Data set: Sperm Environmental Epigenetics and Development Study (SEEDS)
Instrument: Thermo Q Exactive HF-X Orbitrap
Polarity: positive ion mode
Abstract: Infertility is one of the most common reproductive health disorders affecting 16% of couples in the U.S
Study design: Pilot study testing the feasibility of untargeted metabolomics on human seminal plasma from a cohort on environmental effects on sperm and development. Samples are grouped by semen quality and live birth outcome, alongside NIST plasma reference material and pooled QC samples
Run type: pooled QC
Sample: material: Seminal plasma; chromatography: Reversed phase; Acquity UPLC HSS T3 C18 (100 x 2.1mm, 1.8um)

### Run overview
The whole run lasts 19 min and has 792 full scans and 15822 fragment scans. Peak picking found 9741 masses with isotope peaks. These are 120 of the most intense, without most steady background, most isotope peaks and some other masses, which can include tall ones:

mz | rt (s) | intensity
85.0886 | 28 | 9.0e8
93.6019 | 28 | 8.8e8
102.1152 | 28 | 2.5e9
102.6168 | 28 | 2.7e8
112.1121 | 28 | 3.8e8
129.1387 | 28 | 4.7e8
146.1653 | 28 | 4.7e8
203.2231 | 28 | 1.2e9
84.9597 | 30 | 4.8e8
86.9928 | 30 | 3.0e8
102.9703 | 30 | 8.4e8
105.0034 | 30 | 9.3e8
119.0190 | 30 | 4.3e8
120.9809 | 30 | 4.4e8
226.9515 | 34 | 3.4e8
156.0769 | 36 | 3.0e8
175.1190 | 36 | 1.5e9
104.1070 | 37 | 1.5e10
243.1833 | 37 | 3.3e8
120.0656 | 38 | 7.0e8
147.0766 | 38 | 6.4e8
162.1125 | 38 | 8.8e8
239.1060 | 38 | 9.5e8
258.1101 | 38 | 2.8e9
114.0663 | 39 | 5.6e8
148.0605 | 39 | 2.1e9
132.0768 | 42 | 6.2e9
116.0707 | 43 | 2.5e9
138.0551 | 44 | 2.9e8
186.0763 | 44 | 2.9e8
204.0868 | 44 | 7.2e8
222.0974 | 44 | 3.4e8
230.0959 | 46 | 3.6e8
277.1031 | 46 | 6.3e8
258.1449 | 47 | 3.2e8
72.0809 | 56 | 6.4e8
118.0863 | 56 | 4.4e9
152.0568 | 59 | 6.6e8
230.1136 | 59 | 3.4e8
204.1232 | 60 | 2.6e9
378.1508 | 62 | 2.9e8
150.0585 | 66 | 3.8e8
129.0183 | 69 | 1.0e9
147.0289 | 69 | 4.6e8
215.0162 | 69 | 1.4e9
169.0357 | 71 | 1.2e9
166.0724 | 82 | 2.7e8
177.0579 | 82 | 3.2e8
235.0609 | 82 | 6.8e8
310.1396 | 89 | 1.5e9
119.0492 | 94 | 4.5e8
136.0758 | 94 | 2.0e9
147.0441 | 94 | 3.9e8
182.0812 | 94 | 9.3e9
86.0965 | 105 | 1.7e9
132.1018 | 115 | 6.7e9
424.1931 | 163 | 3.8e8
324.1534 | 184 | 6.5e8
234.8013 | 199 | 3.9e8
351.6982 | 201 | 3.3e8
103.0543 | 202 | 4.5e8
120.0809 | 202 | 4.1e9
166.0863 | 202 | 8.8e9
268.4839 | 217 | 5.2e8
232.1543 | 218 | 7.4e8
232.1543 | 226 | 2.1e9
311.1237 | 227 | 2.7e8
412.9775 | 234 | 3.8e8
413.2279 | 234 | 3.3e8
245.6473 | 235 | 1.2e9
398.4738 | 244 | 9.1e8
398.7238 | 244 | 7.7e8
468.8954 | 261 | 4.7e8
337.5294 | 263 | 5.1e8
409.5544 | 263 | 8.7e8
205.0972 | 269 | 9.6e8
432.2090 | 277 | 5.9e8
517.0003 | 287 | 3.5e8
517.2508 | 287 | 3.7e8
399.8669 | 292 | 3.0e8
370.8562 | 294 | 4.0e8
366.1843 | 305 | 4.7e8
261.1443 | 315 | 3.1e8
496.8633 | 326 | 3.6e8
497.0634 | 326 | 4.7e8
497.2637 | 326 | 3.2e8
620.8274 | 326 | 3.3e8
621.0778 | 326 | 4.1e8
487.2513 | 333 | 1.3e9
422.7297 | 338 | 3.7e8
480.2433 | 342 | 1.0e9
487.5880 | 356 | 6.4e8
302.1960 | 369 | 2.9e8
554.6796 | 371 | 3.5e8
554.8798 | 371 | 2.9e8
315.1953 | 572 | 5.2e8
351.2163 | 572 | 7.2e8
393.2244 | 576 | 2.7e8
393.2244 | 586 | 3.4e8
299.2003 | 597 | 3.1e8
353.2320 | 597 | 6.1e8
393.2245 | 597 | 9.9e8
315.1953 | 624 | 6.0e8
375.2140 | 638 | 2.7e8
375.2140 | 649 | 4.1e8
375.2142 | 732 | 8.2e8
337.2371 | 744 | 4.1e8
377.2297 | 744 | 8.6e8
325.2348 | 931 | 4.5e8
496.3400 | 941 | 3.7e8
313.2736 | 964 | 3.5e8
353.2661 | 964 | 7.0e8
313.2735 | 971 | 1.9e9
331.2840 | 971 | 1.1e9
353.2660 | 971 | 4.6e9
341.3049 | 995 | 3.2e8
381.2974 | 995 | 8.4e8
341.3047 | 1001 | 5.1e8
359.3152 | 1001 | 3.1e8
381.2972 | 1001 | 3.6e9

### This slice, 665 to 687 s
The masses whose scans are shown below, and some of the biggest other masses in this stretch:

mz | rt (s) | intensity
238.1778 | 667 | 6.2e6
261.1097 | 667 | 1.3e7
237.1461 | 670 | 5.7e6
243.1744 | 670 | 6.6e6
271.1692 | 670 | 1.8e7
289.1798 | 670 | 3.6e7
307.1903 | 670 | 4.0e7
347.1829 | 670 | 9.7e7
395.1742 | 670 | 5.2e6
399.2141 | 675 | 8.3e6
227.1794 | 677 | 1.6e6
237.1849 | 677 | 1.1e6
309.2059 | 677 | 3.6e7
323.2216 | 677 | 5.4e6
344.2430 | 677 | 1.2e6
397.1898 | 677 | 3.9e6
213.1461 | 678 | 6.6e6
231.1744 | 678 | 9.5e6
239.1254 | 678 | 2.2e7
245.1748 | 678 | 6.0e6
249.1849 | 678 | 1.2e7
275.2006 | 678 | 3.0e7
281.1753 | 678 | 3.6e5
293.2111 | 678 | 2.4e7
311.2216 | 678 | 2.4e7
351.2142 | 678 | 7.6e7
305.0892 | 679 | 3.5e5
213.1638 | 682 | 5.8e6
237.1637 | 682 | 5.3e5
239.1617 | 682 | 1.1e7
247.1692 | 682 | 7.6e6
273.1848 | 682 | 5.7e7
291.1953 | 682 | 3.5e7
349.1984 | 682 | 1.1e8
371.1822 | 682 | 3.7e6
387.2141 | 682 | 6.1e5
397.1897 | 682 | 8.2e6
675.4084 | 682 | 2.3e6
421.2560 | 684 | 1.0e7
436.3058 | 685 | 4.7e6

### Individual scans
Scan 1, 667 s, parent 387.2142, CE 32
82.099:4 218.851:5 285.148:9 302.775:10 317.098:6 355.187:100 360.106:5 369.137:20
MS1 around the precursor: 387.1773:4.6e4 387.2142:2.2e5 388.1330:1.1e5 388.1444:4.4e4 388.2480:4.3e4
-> Ion formula C21H32NaO5+; adduct and structure open. Another ion of the same compound would help confirm this. Estimated probability 0.93.
Assigned peaks: m/z 285.148 C18H21O3+; m/z 355.187 C20H28NaO4+ (CH4O lost)

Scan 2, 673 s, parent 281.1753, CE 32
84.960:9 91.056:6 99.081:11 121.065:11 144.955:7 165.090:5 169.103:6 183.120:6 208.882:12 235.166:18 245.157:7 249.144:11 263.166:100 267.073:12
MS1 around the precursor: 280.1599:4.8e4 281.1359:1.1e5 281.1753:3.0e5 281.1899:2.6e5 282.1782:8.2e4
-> Best ion formula, uncertain: C16H25O4+. The spectrum may be mixed.

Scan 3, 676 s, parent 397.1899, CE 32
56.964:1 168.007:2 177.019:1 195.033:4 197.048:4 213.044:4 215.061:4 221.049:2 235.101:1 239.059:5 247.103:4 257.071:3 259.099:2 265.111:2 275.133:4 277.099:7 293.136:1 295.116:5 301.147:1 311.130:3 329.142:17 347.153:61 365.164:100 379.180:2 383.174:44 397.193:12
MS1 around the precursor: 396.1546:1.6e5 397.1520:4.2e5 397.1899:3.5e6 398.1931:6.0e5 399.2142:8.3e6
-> Precursor loses CH4O to 365.164.

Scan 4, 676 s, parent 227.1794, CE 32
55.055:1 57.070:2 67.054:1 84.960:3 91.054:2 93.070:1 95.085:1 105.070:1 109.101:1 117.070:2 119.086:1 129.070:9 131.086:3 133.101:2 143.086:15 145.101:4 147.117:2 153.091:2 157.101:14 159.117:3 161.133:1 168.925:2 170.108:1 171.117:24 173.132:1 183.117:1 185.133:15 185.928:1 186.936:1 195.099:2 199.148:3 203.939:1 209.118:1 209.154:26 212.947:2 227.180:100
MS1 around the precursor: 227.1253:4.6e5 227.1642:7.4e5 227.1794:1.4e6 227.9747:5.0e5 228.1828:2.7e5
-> Ion formula C17H23+; adduct and structure open. Estimated probability 1.00. The spectrum may be mixed.
Assigned peaks: m/z 57.070 C4H9+; m/z 91.054 C7H7+; m/z 93.070 C7H9+; m/z 95.085 C7H11+; m/z 105.070 C8H9+; m/z 117.070 C9H9+; m/z 119.086 C9H11+; m/z 129.070 C10H9+ (C7H14 lost); m/z 131.086 C10H11+ (C7H12 lost); m/z 133.101 C10H13+ (C7H10 lost); m/z 143.086 C11H11+ (C6H12 lost); m/z 145.101 C11H13+ (C6H10 lost); m/z 147.117 C11H15+ (C6H8 lost); m/z 157.101 C12H13+ (C5H10 lost); m/z 159.117 C12H15+ (C5H8 lost); m/z 171.117 C13H15+ (C4H8 lost); m/z 173.132 C13H17+ (C4H6 lost); m/z 183.117 C14H15+ (C3H8 lost); m/z 185.133 C14H17+ (C3H6 lost); m/z 199.148 C15H19+ (C2H4 lost); m/z 227.180 C17H23+ (precursor)

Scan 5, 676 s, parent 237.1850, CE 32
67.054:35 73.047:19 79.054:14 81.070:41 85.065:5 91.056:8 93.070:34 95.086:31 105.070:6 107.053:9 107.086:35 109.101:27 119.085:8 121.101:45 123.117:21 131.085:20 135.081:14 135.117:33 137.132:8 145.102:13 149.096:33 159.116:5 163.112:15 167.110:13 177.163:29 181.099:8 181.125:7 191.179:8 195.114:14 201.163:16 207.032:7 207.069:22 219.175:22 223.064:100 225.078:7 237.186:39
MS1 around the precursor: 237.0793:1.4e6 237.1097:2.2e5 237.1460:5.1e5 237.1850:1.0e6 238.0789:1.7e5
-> C15H25O2+; most likely C15H24O2 as [M+H]+. No structure assigned. Estimated probability 0.82. The spectrum may be mixed.
Assigned peaks: m/z 67.054 C5H7+; m/z 79.054 C6H7+; m/z 81.070 C6H9+; m/z 85.065 C5H9O+; m/z 93.070 C7H9+; m/z 95.086 C7H11+; m/z 105.070 C8H9+; m/z 107.086 C8H11+; m/z 109.101 C8H13+; m/z 119.085 C9H11+; m/z 121.101 C9H13+; m/z 123.117 C9H15+; m/z 135.081 C9H11O+; m/z 135.117 C10H15+; m/z 137.132 C10H17+; m/z 149.096 C10H13O+ (C5H12O lost); m/z 159.116 C12H15+; m/z 163.112 C11H15O+ (C4H10O lost); m/z 177.163 C13H21+ (C2H4O2 lost); m/z 191.179 C14H23+ (CH2O2 lost); m/z 201.163 C15H21+ (2 H2O lost); m/z 219.175 C15H23O+ (H2O lost); m/z 237.186 C15H25O2+ (precursor)

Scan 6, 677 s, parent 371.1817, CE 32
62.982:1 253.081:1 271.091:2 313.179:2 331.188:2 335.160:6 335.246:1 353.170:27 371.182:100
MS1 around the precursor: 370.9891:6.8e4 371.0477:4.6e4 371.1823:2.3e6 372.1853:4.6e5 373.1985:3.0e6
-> Best ion formula, uncertain: C20H28NaO5+. This scan alone may not settle the call.

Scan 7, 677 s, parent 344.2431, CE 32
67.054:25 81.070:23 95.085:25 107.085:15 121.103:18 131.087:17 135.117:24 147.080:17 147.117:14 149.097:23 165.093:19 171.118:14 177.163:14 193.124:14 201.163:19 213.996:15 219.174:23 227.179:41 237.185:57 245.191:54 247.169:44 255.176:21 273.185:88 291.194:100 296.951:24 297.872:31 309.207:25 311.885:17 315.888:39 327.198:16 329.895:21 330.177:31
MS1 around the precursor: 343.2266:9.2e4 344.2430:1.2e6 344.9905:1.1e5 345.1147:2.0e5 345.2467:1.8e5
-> C18H34NO5+; most likely C18H30O5 as [M+NH4]+. No structure assigned. Estimated probability 0.97. Class: Fatty Acyls.
Assigned peaks: m/z 67.054 C5H7+; m/z 81.070 C6H9+; m/z 95.085 C7H11+; m/z 107.085 C8H11+; m/z 135.117 C10H15+; m/z 147.080 C10H11O+; m/z 147.117 C11H15+; m/z 149.097 C10H13O+; m/z 171.118 C13H15+; m/z 219.174 C15H23O+; m/z 227.179 C17H23+; m/z 237.185 C15H25O2+; m/z 245.191 C17H25O+; m/z 247.169 C16H23O2+; m/z 273.185 C18H25O2+; m/z 309.207 C18H29O4+ (H2O + NH3 lost)

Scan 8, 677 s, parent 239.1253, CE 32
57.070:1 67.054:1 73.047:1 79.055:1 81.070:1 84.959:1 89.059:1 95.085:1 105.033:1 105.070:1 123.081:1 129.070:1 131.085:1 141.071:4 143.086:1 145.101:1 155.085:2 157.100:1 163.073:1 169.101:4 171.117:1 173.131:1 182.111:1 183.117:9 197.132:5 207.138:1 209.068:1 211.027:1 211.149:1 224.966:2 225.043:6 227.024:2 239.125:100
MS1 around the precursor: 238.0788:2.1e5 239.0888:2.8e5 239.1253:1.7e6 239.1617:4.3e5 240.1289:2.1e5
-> Reads as siloxane background ion. This scan alone may not settle the call. Estimated probability 0.93.

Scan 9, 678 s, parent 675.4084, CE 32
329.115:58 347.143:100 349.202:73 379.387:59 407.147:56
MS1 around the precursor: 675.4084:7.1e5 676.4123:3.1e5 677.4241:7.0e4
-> Best ion formula, uncertain: C36H60NaO10+.

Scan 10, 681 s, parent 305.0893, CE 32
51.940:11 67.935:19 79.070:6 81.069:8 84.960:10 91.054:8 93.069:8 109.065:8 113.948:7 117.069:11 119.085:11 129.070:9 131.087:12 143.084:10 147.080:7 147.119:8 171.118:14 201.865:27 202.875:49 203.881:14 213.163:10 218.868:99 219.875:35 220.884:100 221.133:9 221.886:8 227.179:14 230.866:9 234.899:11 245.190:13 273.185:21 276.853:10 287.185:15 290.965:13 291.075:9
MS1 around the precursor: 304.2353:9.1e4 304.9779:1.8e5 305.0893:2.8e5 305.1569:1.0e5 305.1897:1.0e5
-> Small ions: 129.070 C10H9+, 119.085 C9H11+, 117.069 C9H9+, 109.065 C7H9O+, 91.054 C7H7+. The spectrum may be mixed.

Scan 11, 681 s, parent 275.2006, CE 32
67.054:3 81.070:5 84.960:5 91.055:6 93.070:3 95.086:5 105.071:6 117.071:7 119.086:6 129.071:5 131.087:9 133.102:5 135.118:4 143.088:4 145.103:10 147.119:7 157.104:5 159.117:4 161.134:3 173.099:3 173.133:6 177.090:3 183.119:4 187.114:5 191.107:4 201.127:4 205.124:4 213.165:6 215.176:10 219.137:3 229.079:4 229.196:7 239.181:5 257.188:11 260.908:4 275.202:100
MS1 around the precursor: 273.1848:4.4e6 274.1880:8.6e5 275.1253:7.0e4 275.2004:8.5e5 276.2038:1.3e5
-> Ion formula C18H27O2+; adduct and structure open. May be an in-source fragment.

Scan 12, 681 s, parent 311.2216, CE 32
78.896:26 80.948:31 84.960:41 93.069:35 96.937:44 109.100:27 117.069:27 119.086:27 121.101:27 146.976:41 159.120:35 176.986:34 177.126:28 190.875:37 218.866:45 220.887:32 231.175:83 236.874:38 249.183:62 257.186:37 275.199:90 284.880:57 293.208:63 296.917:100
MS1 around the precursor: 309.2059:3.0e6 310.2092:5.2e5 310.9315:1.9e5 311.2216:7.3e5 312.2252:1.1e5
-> Best ion formula, uncertain: C18H31O4+.

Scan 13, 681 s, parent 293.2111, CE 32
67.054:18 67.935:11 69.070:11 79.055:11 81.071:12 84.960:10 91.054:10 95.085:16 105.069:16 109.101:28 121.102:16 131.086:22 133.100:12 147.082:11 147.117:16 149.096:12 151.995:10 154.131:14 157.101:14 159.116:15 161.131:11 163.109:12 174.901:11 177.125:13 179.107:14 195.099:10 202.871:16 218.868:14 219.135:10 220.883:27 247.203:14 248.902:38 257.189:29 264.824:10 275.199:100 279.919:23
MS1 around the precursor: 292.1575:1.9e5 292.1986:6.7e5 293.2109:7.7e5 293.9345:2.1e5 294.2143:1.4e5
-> Comes out with scan 12, and together they fit one molecule, C18H30O4, as [M+H]+ there and [M+H-H2O]+ here. Without that clue: Precursor loses 2 H2O to 257.189. Small ions: 149.096 C10H13O+, 147.117 C11H15+, 131.086 C10H11+, 121.102 C9H13+, 109.101 C8H13+, 105.069 C8H9+, 95.085 C7H11+, 91.054 C7H7+, 81.071 C6H9+, 79.055 C6H7+, 69.070 C5H9+, 67.054 C5H7+.

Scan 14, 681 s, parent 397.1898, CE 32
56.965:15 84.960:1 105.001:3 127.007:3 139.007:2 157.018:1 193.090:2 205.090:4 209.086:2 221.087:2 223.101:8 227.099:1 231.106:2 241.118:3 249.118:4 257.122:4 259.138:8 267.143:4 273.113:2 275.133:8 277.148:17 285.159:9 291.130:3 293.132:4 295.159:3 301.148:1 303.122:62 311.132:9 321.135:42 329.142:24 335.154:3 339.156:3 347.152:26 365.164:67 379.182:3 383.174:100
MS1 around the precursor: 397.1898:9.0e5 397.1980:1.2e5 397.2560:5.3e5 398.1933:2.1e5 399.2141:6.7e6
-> Precursor loses CH4O to 365.164.

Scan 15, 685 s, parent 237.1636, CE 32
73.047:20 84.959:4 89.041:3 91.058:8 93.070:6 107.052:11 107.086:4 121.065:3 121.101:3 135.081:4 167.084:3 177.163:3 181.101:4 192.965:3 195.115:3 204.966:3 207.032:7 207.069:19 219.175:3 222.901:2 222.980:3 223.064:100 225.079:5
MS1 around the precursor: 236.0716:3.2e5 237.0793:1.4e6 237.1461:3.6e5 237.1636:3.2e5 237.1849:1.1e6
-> Reads as siloxane background ion. Estimated probability 0.95. The spectrum may be mixed.

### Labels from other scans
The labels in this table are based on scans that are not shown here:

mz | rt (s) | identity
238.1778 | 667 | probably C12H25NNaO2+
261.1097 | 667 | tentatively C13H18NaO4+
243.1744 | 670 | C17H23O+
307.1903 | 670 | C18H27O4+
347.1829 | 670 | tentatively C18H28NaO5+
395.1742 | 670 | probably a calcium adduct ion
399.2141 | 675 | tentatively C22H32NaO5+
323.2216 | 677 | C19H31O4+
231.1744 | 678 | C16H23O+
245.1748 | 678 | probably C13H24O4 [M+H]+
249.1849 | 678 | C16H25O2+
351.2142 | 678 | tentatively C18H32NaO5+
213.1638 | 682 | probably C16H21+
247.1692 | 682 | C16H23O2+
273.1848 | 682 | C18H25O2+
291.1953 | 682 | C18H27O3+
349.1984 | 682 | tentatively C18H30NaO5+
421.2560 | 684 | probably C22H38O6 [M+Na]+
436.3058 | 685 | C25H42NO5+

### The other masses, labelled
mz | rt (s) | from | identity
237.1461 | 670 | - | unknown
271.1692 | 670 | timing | probably [M+H-2H2O]+ of the molecule that gives 307.1903 (C18H26O4)
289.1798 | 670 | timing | probably [M+H-H2O]+ of the molecule that gives 307.1903 (C18H26O4)
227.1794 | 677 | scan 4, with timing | C17H23+, probably an in-source fragment of the molecule that gives 344.2430 (C18H30O5)
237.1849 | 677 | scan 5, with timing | C15H25O2+, probably an in-source fragment of the molecule that gives 344.2430 (C18H30O5)
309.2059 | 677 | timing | probably [M+H-H2O]+ of the molecule that gives 344.2430 (C18H30O5)
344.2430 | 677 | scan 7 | probably C18H30O5 [M+NH4]+
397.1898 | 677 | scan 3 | unknown
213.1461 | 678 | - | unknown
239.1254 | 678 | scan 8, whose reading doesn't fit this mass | unknown
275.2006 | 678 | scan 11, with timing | probably [M+H-2H2O]+ of the molecule that gives 311.2216 (tentatively C18H30O4)
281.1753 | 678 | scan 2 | tentatively C16H25O4+ (the spectrum may be mixed)
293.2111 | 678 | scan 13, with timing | probably [M+H-H2O]+ of the molecule that gives 311.2216 (tentatively C18H30O4)
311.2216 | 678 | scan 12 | tentatively C18H31O4+, which with 293.2111 and 275.2006 fits [M+H]+ of C18H30O4
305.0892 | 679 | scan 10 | unknown
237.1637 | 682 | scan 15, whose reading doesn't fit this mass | unknown
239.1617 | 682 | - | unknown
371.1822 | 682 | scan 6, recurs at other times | tentatively C20H28NaO5+ (perhaps background, or a peak's tail)
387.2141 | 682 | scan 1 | probably C21H32NaO5+
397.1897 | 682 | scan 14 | unknown
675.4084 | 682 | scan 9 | tentatively C36H60NaO10+

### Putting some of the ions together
- At 670 s, 3 masses probably come from one molecule, C18H26O4: 307.1903 [M+H]+, 289.1798 [M+H-H2O]+ and 271.1692 [M+H-2H2O]+.
- At 677 s, 4 masses probably come from one molecule, C18H30O5: 344.2430 [M+NH4]+, 309.2059 [M+H-H2O]+, 227.1794 fragment and 237.1849 fragment.
- At 678 s, 3 masses probably come from one molecule, C18H30O4: 311.2216 [M+H]+, 293.2111 [M+H-H2O]+ and 275.2006 [M+H-2H2O]+.